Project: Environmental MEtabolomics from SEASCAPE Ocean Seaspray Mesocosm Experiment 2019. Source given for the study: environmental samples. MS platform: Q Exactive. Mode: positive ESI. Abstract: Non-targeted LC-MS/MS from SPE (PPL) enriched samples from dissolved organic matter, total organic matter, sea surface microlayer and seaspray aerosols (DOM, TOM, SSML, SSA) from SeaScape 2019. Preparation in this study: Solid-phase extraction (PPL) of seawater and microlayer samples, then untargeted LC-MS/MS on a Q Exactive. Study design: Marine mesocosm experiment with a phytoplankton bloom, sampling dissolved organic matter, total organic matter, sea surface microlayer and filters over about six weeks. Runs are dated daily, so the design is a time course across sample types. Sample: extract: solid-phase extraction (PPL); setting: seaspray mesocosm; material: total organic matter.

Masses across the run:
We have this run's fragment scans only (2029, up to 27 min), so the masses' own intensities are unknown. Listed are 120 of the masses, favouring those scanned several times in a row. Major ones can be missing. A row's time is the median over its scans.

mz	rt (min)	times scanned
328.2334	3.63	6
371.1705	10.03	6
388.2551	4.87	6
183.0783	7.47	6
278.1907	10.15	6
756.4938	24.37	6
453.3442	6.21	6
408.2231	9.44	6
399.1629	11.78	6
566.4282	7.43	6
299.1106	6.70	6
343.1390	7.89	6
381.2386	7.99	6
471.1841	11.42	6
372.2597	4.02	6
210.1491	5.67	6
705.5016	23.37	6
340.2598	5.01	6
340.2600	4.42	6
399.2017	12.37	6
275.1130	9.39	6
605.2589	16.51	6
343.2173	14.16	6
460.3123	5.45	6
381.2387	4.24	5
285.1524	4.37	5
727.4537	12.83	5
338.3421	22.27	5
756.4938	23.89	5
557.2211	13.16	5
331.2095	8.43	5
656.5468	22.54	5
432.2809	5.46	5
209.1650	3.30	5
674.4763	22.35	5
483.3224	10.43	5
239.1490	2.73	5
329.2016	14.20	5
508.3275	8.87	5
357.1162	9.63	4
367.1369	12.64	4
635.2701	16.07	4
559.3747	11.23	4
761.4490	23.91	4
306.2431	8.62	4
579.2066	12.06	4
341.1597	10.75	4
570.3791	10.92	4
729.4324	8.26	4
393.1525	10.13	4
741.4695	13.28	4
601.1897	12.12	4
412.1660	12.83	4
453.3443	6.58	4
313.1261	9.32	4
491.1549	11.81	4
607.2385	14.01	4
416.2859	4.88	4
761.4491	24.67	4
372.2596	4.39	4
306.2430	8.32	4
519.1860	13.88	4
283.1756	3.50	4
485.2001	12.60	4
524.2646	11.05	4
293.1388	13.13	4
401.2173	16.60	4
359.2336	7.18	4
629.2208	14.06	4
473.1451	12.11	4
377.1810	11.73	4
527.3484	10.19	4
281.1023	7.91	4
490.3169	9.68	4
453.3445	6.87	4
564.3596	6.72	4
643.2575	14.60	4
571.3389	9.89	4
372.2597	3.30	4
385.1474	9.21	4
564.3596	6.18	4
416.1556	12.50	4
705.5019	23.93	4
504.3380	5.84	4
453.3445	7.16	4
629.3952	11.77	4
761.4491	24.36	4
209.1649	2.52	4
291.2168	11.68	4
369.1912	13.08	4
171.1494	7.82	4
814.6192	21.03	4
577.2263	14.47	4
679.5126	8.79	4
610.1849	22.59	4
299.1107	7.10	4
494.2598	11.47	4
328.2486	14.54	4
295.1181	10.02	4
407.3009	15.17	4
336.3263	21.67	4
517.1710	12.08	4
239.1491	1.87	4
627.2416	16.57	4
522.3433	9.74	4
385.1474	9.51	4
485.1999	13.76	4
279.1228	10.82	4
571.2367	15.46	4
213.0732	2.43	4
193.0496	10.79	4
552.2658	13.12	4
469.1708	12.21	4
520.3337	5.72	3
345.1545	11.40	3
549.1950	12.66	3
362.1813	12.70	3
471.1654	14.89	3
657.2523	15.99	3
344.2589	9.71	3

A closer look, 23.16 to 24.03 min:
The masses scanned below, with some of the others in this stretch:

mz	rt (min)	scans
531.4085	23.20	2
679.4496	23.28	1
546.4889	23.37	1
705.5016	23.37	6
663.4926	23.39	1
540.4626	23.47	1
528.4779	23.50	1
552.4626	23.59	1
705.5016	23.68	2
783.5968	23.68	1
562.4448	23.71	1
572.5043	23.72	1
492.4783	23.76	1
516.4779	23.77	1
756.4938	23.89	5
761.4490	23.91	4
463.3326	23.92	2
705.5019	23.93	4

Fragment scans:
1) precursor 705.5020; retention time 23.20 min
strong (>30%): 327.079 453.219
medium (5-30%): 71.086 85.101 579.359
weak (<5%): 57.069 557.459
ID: Tentative composition C45H70O4P+. Class: Organic phosphoric acids and derivatives.
Peaks: 71.086 = C5H11+; 85.101 = C6H13+; 327.079 = C18H16O4P+; 453.219 = C27H34O4P+
Ranked candidates for C45H69O4P [M+H]+: 0.09 tris(2-nonylphenyl) phosphate, CCCCCCCCCc1ccccc1OP(=O)(Oc1ccccc1CCCCCCCCC)Oc1ccccc1CCCCCCCCC; 0.07 tris[2-(7-methyloctyl)phenyl] phosphate, CC(C)CCCCCCc1ccccc1OP(=O)(Oc1ccccc1CCCCCCC(C)C)Oc1ccccc1CCCCCCC(C)C; 0.07 tris(4-nonylphenyl) phosphate, CCCCCCCCCc1ccc(OP(=O)(Oc2ccc(CCCCCCCCC)cc2)Oc2ccc(CCCCCCCCC)cc2)cc1; 0.04 CCCCCCC(C)(C)c1ccc(OP(=O)(Oc2ccc(C(C)(C)CCCCCC)cc2)Oc2ccc(C(C)(C)CCCCCC)cc2)cc1 (in silico); 0.73 other

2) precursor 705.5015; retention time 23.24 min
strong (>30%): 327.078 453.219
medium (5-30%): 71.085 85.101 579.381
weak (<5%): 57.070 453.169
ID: Tentative composition C45H70O4P+. Class: Organic phosphoric acids and derivatives.
Peaks: 71.085 = C5H11+; 85.101 = C6H13+; 327.078 = C18H16O4P+; 453.219 = C27H34O4P+
Ranked candidates for C45H69O4P [M+H]+: 0.09 tris(2-nonylphenyl) phosphate, CCCCCCCCCc1ccccc1OP(=O)(Oc1ccccc1CCCCCCCCC)Oc1ccccc1CCCCCCCCC; 0.07 tris[2-(7-methyloctyl)phenyl] phosphate, CC(C)CCCCCCc1ccccc1OP(=O)(Oc1ccccc1CCCCCCC(C)C)Oc1ccccc1CCCCCCC(C)C; 0.07 tris(4-nonylphenyl) phosphate, CCCCCCCCCc1ccc(OP(=O)(Oc2ccc(CCCCCCCCC)cc2)Oc2ccc(CCCCCCCCC)cc2)cc1; 0.04 CCCCCCC(C)(C)c1ccc(OP(=O)(Oc2ccc(C(C)(C)CCCCCC)cc2)Oc2ccc(C(C)(C)CCCCCC)cc2)cc1 (in silico); 0.73 other

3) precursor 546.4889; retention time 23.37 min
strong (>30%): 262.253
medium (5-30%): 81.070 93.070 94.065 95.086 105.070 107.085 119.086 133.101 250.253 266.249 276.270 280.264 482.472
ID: C35H64NO3+; most likely C35H63NO3 as [M+H]+. No structure assigned.
Peaks: 81.070 = C6H9+; 93.070 = C7H9+; 94.065 = C6H8N+; 95.086 = C7H11+; 105.070 = C8H9+; 107.085 = C8H11+; 119.086 = C9H11+; 133.101 = C10H13+; 250.253 = C17H32N+; 262.253 = C18H32N+; 266.249 = C17H32NO+; 276.270 = C19H34N+; 280.264 = C18H34NO+; 482.472 = C34H60N+

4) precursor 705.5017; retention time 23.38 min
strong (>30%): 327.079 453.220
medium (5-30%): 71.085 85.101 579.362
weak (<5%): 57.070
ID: Tentative composition C45H70O4P+. Class: Organic phosphoric acids and derivatives.
Peaks: 57.070 = C4H9+; 71.085 = C5H11+; 85.101 = C6H13+; 327.079 = C18H16O4P+; 453.220 = C27H34O4P+; 579.362 = C36H52O4P+
Ranked candidates for C45H69O4P [M+H]+: 0.09 tris(2-nonylphenyl) phosphate, CCCCCCCCCc1ccccc1OP(=O)(Oc1ccccc1CCCCCCCCC)Oc1ccccc1CCCCCCCCC; 0.07 tris[2-(7-methyloctyl)phenyl] phosphate, CC(C)CCCCCCc1ccccc1OP(=O)(Oc1ccccc1CCCCCCC(C)C)Oc1ccccc1CCCCCCC(C)C; 0.07 tris(4-nonylphenyl) phosphate, CCCCCCCCCc1ccc(OP(=O)(Oc2ccc(CCCCCCCCC)cc2)Oc2ccc(CCCCCCCCC)cc2)cc1; 0.04 CCCCCCC(C)(C)c1ccc(OP(=O)(Oc2ccc(C(C)(C)CCCCCC)cc2)Oc2ccc(C(C)(C)CCCCCC)cc2)cc1 (in silico); 0.73 other

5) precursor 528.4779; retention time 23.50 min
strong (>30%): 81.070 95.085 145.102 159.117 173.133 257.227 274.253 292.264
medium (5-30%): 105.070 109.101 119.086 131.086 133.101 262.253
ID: Tentative composition C35H62NO2+.
Peaks: 81.070 = C6H9+; 95.085 = C7H11+; 105.070 = C8H9+; 109.101 = C8H13+; 119.086 = C9H11+; 131.086 = C10H11+; 133.101 = C10H13+; 145.102 = C11H13+; 159.117 = C12H15+; 173.133 = C13H17+; 257.227 = C19H29+; 262.253 = C18H32N+; 274.253 = C19H32N+; 292.264 = C19H34NO+

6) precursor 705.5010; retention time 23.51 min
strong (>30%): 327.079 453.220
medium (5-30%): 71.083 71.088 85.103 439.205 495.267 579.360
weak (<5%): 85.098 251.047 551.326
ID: Tentative composition C45H70O4P+. Class: Organic phosphoric acids and derivatives.
Peaks: 327.079 = C18H16O4P+; 439.205 = C26H32O4P+; 453.220 = C27H34O4P+; 495.267 = C30H40O4P+; 579.360 = C36H52O4P+
Ranked candidates for C45H69O4P [M+H]+: 0.09 tris(2-nonylphenyl) phosphate, CCCCCCCCCc1ccccc1OP(=O)(Oc1ccccc1CCCCCCCCC)Oc1ccccc1CCCCCCCCC; 0.07 tris[2-(7-methyloctyl)phenyl] phosphate, CC(C)CCCCCCc1ccccc1OP(=O)(Oc1ccccc1CCCCCCC(C)C)Oc1ccccc1CCCCCCC(C)C; 0.07 tris(4-nonylphenyl) phosphate, CCCCCCCCCc1ccc(OP(=O)(Oc2ccc(CCCCCCCCC)cc2)Oc2ccc(CCCCCCCCC)cc2)cc1; 0.04 CCCCCCC(C)(C)c1ccc(OP(=O)(Oc2ccc(C(C)(C)CCCCCC)cc2)Oc2ccc(C(C)(C)CCCCCC)cc2)cc1 (in silico); 0.73 other

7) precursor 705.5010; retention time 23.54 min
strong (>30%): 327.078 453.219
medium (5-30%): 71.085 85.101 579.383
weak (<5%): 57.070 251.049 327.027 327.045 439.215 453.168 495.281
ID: Tentative composition C45H70O4P+. Class: Organic phosphoric acids and derivatives.
Peaks: 71.085 = C5H11+; 85.101 = C6H13+; 327.078 = C18H16O4P+; 453.219 = C27H34O4P+
Ranked candidates for C45H69O4P [M+H]+: 0.09 tris(2-nonylphenyl) phosphate, CCCCCCCCCc1ccccc1OP(=O)(Oc1ccccc1CCCCCCCCC)Oc1ccccc1CCCCCCCCC; 0.07 tris[2-(7-methyloctyl)phenyl] phosphate, CC(C)CCCCCCc1ccccc1OP(=O)(Oc1ccccc1CCCCCCC(C)C)Oc1ccccc1CCCCCCC(C)C; 0.07 tris(4-nonylphenyl) phosphate, CCCCCCCCCc1ccc(OP(=O)(Oc2ccc(CCCCCCCCC)cc2)Oc2ccc(CCCCCCCCC)cc2)cc1; 0.04 CCCCCCC(C)(C)c1ccc(OP(=O)(Oc2ccc(C(C)(C)CCCCCC)cc2)Oc2ccc(C(C)(C)CCCCCC)cc2)cc1 (in silico); 0.73 other

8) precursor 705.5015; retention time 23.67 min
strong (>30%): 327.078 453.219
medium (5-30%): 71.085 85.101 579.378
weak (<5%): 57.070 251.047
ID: Tentative composition C45H70O4P+. Class: Organic phosphoric acids and derivatives.
Peaks: 71.085 = C5H11+; 85.101 = C6H13+; 327.078 = C18H16O4P+; 453.219 = C27H34O4P+
Ranked candidates for C45H69O4P [M+H]+: 0.09 tris(2-nonylphenyl) phosphate, CCCCCCCCCc1ccccc1OP(=O)(Oc1ccccc1CCCCCCCCC)Oc1ccccc1CCCCCCCCC; 0.07 tris[2-(7-methyloctyl)phenyl] phosphate, CC(C)CCCCCCc1ccccc1OP(=O)(Oc1ccccc1CCCCCCC(C)C)Oc1ccccc1CCCCCCC(C)C; 0.07 tris(4-nonylphenyl) phosphate, CCCCCCCCCc1ccc(OP(=O)(Oc2ccc(CCCCCCCCC)cc2)Oc2ccc(CCCCCCCCC)cc2)cc1; 0.04 CCCCCCC(C)(C)c1ccc(OP(=O)(Oc2ccc(C(C)(C)CCCCCC)cc2)Oc2ccc(C(C)(C)CCCCCC)cc2)cc1 (in silico); 0.73 other

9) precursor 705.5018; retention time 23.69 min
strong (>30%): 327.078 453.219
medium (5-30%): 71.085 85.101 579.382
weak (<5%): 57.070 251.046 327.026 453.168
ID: Tentative composition C45H70O4P+. Class: Organic phosphoric acids and derivatives.
Peaks: 71.085 = C5H11+; 85.101 = C6H13+; 327.078 = C18H16O4P+; 453.219 = C27H34O4P+
Ranked candidates for C45H69O4P [M+H]+: 0.09 tris(2-nonylphenyl) phosphate, CCCCCCCCCc1ccccc1OP(=O)(Oc1ccccc1CCCCCCCCC)Oc1ccccc1CCCCCCCCC; 0.07 tris[2-(7-methyloctyl)phenyl] phosphate, CC(C)CCCCCCc1ccccc1OP(=O)(Oc1ccccc1CCCCCCC(C)C)Oc1ccccc1CCCCCCC(C)C; 0.07 tris(4-nonylphenyl) phosphate, CCCCCCCCCc1ccc(OP(=O)(Oc2ccc(CCCCCCCCC)cc2)Oc2ccc(CCCCCCCCC)cc2)cc1; 0.04 CCCCCCC(C)(C)c1ccc(OP(=O)(Oc2ccc(C(C)(C)CCCCCC)cc2)Oc2ccc(C(C)(C)CCCCCC)cc2)cc1 (in silico); 0.73 other

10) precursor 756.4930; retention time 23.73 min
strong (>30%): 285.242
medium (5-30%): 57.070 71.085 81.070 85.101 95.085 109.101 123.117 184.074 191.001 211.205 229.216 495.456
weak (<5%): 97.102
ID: Probably SQDG 28:0, C37H70O12S, as [M+NH4]+.
Peaks: 57.070 = C4H9+; 71.085 = C5H11+; 81.070 = C6H9+; 85.101 = C6H13+; 95.085 = C7H11+; 97.102 = C7H13+; 109.101 = C8H13+; 123.117 = C9H15+; 191.001 = C6H7O5S+; 211.205 = C14H27O+; 229.216 = C14H29O2+; 285.242 = C17H33O3+; 495.456 = C35H59O+

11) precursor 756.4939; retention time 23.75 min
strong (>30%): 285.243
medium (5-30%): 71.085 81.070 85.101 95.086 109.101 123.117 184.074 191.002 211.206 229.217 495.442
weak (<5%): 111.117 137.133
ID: Probably SQDG 28:0, C37H70O12S, as [M+NH4]+.
Peaks: 71.085 = C5H11+; 81.070 = C6H9+; 85.101 = C6H13+; 95.086 = C7H11+; 109.101 = C8H13+; 111.117 = C8H15+; 123.117 = C9H15+; 191.002 = C6H7O5S+; 211.206 = C14H27O+; 229.217 = C14H29O2+; 285.243 = C17H33O3+; 495.442 = C31H59O4+

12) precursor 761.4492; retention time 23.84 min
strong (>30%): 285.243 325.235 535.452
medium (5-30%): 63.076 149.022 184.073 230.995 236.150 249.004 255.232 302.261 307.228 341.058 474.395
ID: Appears at about the same time as scan 10, and the two masses fit one molecule, C37H70O12S, as [M+NH4]+ there and [M+Na]+ here. So this ion is probably C37H70NaO12S+.
Peaks: 255.232 = C16H31O2+; 285.243 = C17H33O3+; 307.228 = C19H31O3+; 325.235 = C17H34NaO4+; 535.452 = C32H64NaO2S+

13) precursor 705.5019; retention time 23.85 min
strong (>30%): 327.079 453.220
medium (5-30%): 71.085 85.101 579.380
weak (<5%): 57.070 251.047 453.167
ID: Tentative composition C45H70O4P+. Class: Organic phosphoric acids and derivatives.
Peaks: 71.085 = C5H11+; 85.101 = C6H13+; 327.079 = C18H16O4P+; 453.220 = C27H34O4P+
Ranked candidates for C45H69O4P [M+H]+: 0.09 tris(2-nonylphenyl) phosphate, CCCCCCCCCc1ccccc1OP(=O)(Oc1ccccc1CCCCCCCCC)Oc1ccccc1CCCCCCCCC; 0.07 tris[2-(7-methyloctyl)phenyl] phosphate, CC(C)CCCCCCc1ccccc1OP(=O)(Oc1ccccc1CCCCCCC(C)C)Oc1ccccc1CCCCCCC(C)C; 0.07 tris(4-nonylphenyl) phosphate, CCCCCCCCCc1ccc(OP(=O)(Oc2ccc(CCCCCCCCC)cc2)Oc2ccc(CCCCCCCCC)cc2)cc1; 0.04 CCCCCCC(C)(C)c1ccc(OP(=O)(Oc2ccc(C(C)(C)CCCCCC)cc2)Oc2ccc(C(C)(C)CCCCCC)cc2)cc1 (in silico); 0.73 other

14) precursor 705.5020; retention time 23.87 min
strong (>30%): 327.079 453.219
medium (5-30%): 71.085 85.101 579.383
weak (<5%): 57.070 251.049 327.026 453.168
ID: Tentative composition C45H70O4P+. Class: Organic phosphoric acids and derivatives.
Peaks: 71.085 = C5H11+; 85.101 = C6H13+; 327.079 = C18H16O4P+; 453.219 = C27H34O4P+
Ranked candidates for C45H69O4P [M+H]+: 0.09 tris(2-nonylphenyl) phosphate, CCCCCCCCCc1ccccc1OP(=O)(Oc1ccccc1CCCCCCCCC)Oc1ccccc1CCCCCCCCC; 0.07 tris[2-(7-methyloctyl)phenyl] phosphate, CC(C)CCCCCCc1ccccc1OP(=O)(Oc1ccccc1CCCCCCC(C)C)Oc1ccccc1CCCCCCC(C)C; 0.07 tris(4-nonylphenyl) phosphate, CCCCCCCCCc1ccc(OP(=O)(Oc2ccc(CCCCCCCCC)cc2)Oc2ccc(CCCCCCCCC)cc2)cc1; 0.04 CCCCCCC(C)(C)c1ccc(OP(=O)(Oc2ccc(C(C)(C)CCCCCC)cc2)Oc2ccc(C(C)(C)CCCCCC)cc2)cc1 (in silico); 0.73 other

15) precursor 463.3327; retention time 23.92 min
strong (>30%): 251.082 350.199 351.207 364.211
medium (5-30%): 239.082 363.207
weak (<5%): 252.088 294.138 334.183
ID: Tentatively 1,4-bis(octylamino)anthracene-9,10-dione, CCCCCCCCNc1ccc(NCCCCCCCC)c2c1C(=O)c1ccccc1C2=O or a related isomer (C30H42N2O2, [M+H]+). Class: Anthracenes.
Peaks: 239.082 = C14H11N2O2+; 251.082 = C15H11N2O2+; 350.199 = C22H26N2O2+•; 351.207 = C22H27N2O2+; 363.207 = C23H27N2O2+
Ranked candidates for C30H42N2O2 [M+H]+: 0.26 1,4-bis(octylamino)anthracene-9,10-dione, CCCCCCCCNc1ccc(NCCCCCCCC)c2c1C(=O)c1ccccc1C2=O; 0.26 1,4-bis(2-ethylhexylamino)anthracene-9,10-dione, CCCCC(CC)CNc1ccc(NCC(CC)CCCC)c2c1C(=O)c1ccccc1C2=O; 0.48 other

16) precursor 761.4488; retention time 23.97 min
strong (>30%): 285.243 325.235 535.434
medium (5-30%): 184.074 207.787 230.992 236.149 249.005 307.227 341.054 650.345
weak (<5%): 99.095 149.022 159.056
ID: This mass peaks at the same time as that of scan 10, and the two masses fit one molecule, C37H70O12S, as [M+NH4]+ there and [M+Na]+ here. A weak lead: SQDG 28:0, C37H70O12S, [M+Na]+.
Peaks: 149.022 = C6H6NaO3+; 249.005 = C6H10NaO7S+; 285.243 = C17H33O3+; 307.227 = C19H31O3+; 325.235 = C17H34NaO4+; 341.054 = C11H17O10S+; 535.434 = C31H60NaO5+

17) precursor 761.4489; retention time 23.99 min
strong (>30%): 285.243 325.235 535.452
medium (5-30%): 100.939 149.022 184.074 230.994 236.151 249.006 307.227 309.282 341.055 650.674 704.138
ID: This mass peaks at the same time as that of scan 10, and the two masses fit one molecule, C37H70O12S, as [M+NH4]+ there and [M+Na]+ here. That would make the ion C37H70NaO12S+.
Peaks: 149.022 = C6H6NaO3+; 230.994 = C6H8NaO6S+; 249.006 = C8H9O7S+; 285.243 = C17H33O3+; 307.227 = C19H31O3+; 325.235 = C17H34NaO4+; 341.055 = C11H17O10S+; 535.452 = C32H64NaO2S+

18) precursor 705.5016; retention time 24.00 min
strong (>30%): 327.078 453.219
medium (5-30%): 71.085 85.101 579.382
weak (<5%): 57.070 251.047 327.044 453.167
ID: Tentative composition C45H70O4P+. Class: Organic phosphoric acids and derivatives.
Peaks: 71.085 = C5H11+; 85.101 = C6H13+; 251.047 = C12H12O4P+; 327.078 = C18H16O4P+; 453.219 = C27H34O4P+
Ranked candidates for C45H69O4P [M+H]+: 0.09 tris(2-nonylphenyl) phosphate, CCCCCCCCCc1ccccc1OP(=O)(Oc1ccccc1CCCCCCCCC)Oc1ccccc1CCCCCCCCC; 0.07 tris[2-(7-methyloctyl)phenyl] phosphate, CC(C)CCCCCCc1ccccc1OP(=O)(Oc1ccccc1CCCCCCC(C)C)Oc1ccccc1CCCCCCC(C)C; 0.07 tris(4-nonylphenyl) phosphate, CCCCCCCCCc1ccc(OP(=O)(Oc2ccc(CCCCCCCCC)cc2)Oc2ccc(CCCCCCCCC)cc2)cc1; 0.04 CCCCCCC(C)(C)c1ccc(OP(=O)(Oc2ccc(C(C)(C)CCCCCC)cc2)Oc2ccc(C(C)(C)CCCCCC)cc2)cc1 (in silico); 0.73 other

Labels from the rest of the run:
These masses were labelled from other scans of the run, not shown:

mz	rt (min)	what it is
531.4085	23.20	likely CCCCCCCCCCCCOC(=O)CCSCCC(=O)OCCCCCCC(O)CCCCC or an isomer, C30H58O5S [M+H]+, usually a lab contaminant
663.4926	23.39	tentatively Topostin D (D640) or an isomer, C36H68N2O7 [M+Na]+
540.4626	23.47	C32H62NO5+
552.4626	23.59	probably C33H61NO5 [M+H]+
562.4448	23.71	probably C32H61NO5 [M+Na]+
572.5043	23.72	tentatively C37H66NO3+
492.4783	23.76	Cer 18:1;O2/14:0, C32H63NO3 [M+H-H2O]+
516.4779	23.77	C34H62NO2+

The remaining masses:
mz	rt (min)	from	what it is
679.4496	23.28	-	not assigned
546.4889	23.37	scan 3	probably C35H63NO3 [M+H]+
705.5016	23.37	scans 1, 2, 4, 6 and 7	tentatively C45H70O4P+
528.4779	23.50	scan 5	tentatively C35H62NO2+
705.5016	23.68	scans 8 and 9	tentatively C45H70O4P+
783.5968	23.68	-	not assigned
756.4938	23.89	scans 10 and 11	likely SQDG 28:0, C37H70O12S [M+NH4]+
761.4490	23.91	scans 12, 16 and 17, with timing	probably [M+Na]+ of the molecule that gives 756.4938 (likely SQDG 28:0)
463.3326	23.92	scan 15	tentatively 1,4-bis(octylamino)anthracene-9,10-dione or an isomer, C30H42N2O2 [M+H]+, usually a lab contaminant
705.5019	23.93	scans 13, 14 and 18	tentatively C45H70O4P+

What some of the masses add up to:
- At 23.89 min, 2 masses probably come from one molecule, likely SQDG 28:0 (C37H70O12S): 756.4938 [M+NH4]+ and 761.4490 [M+Na]+.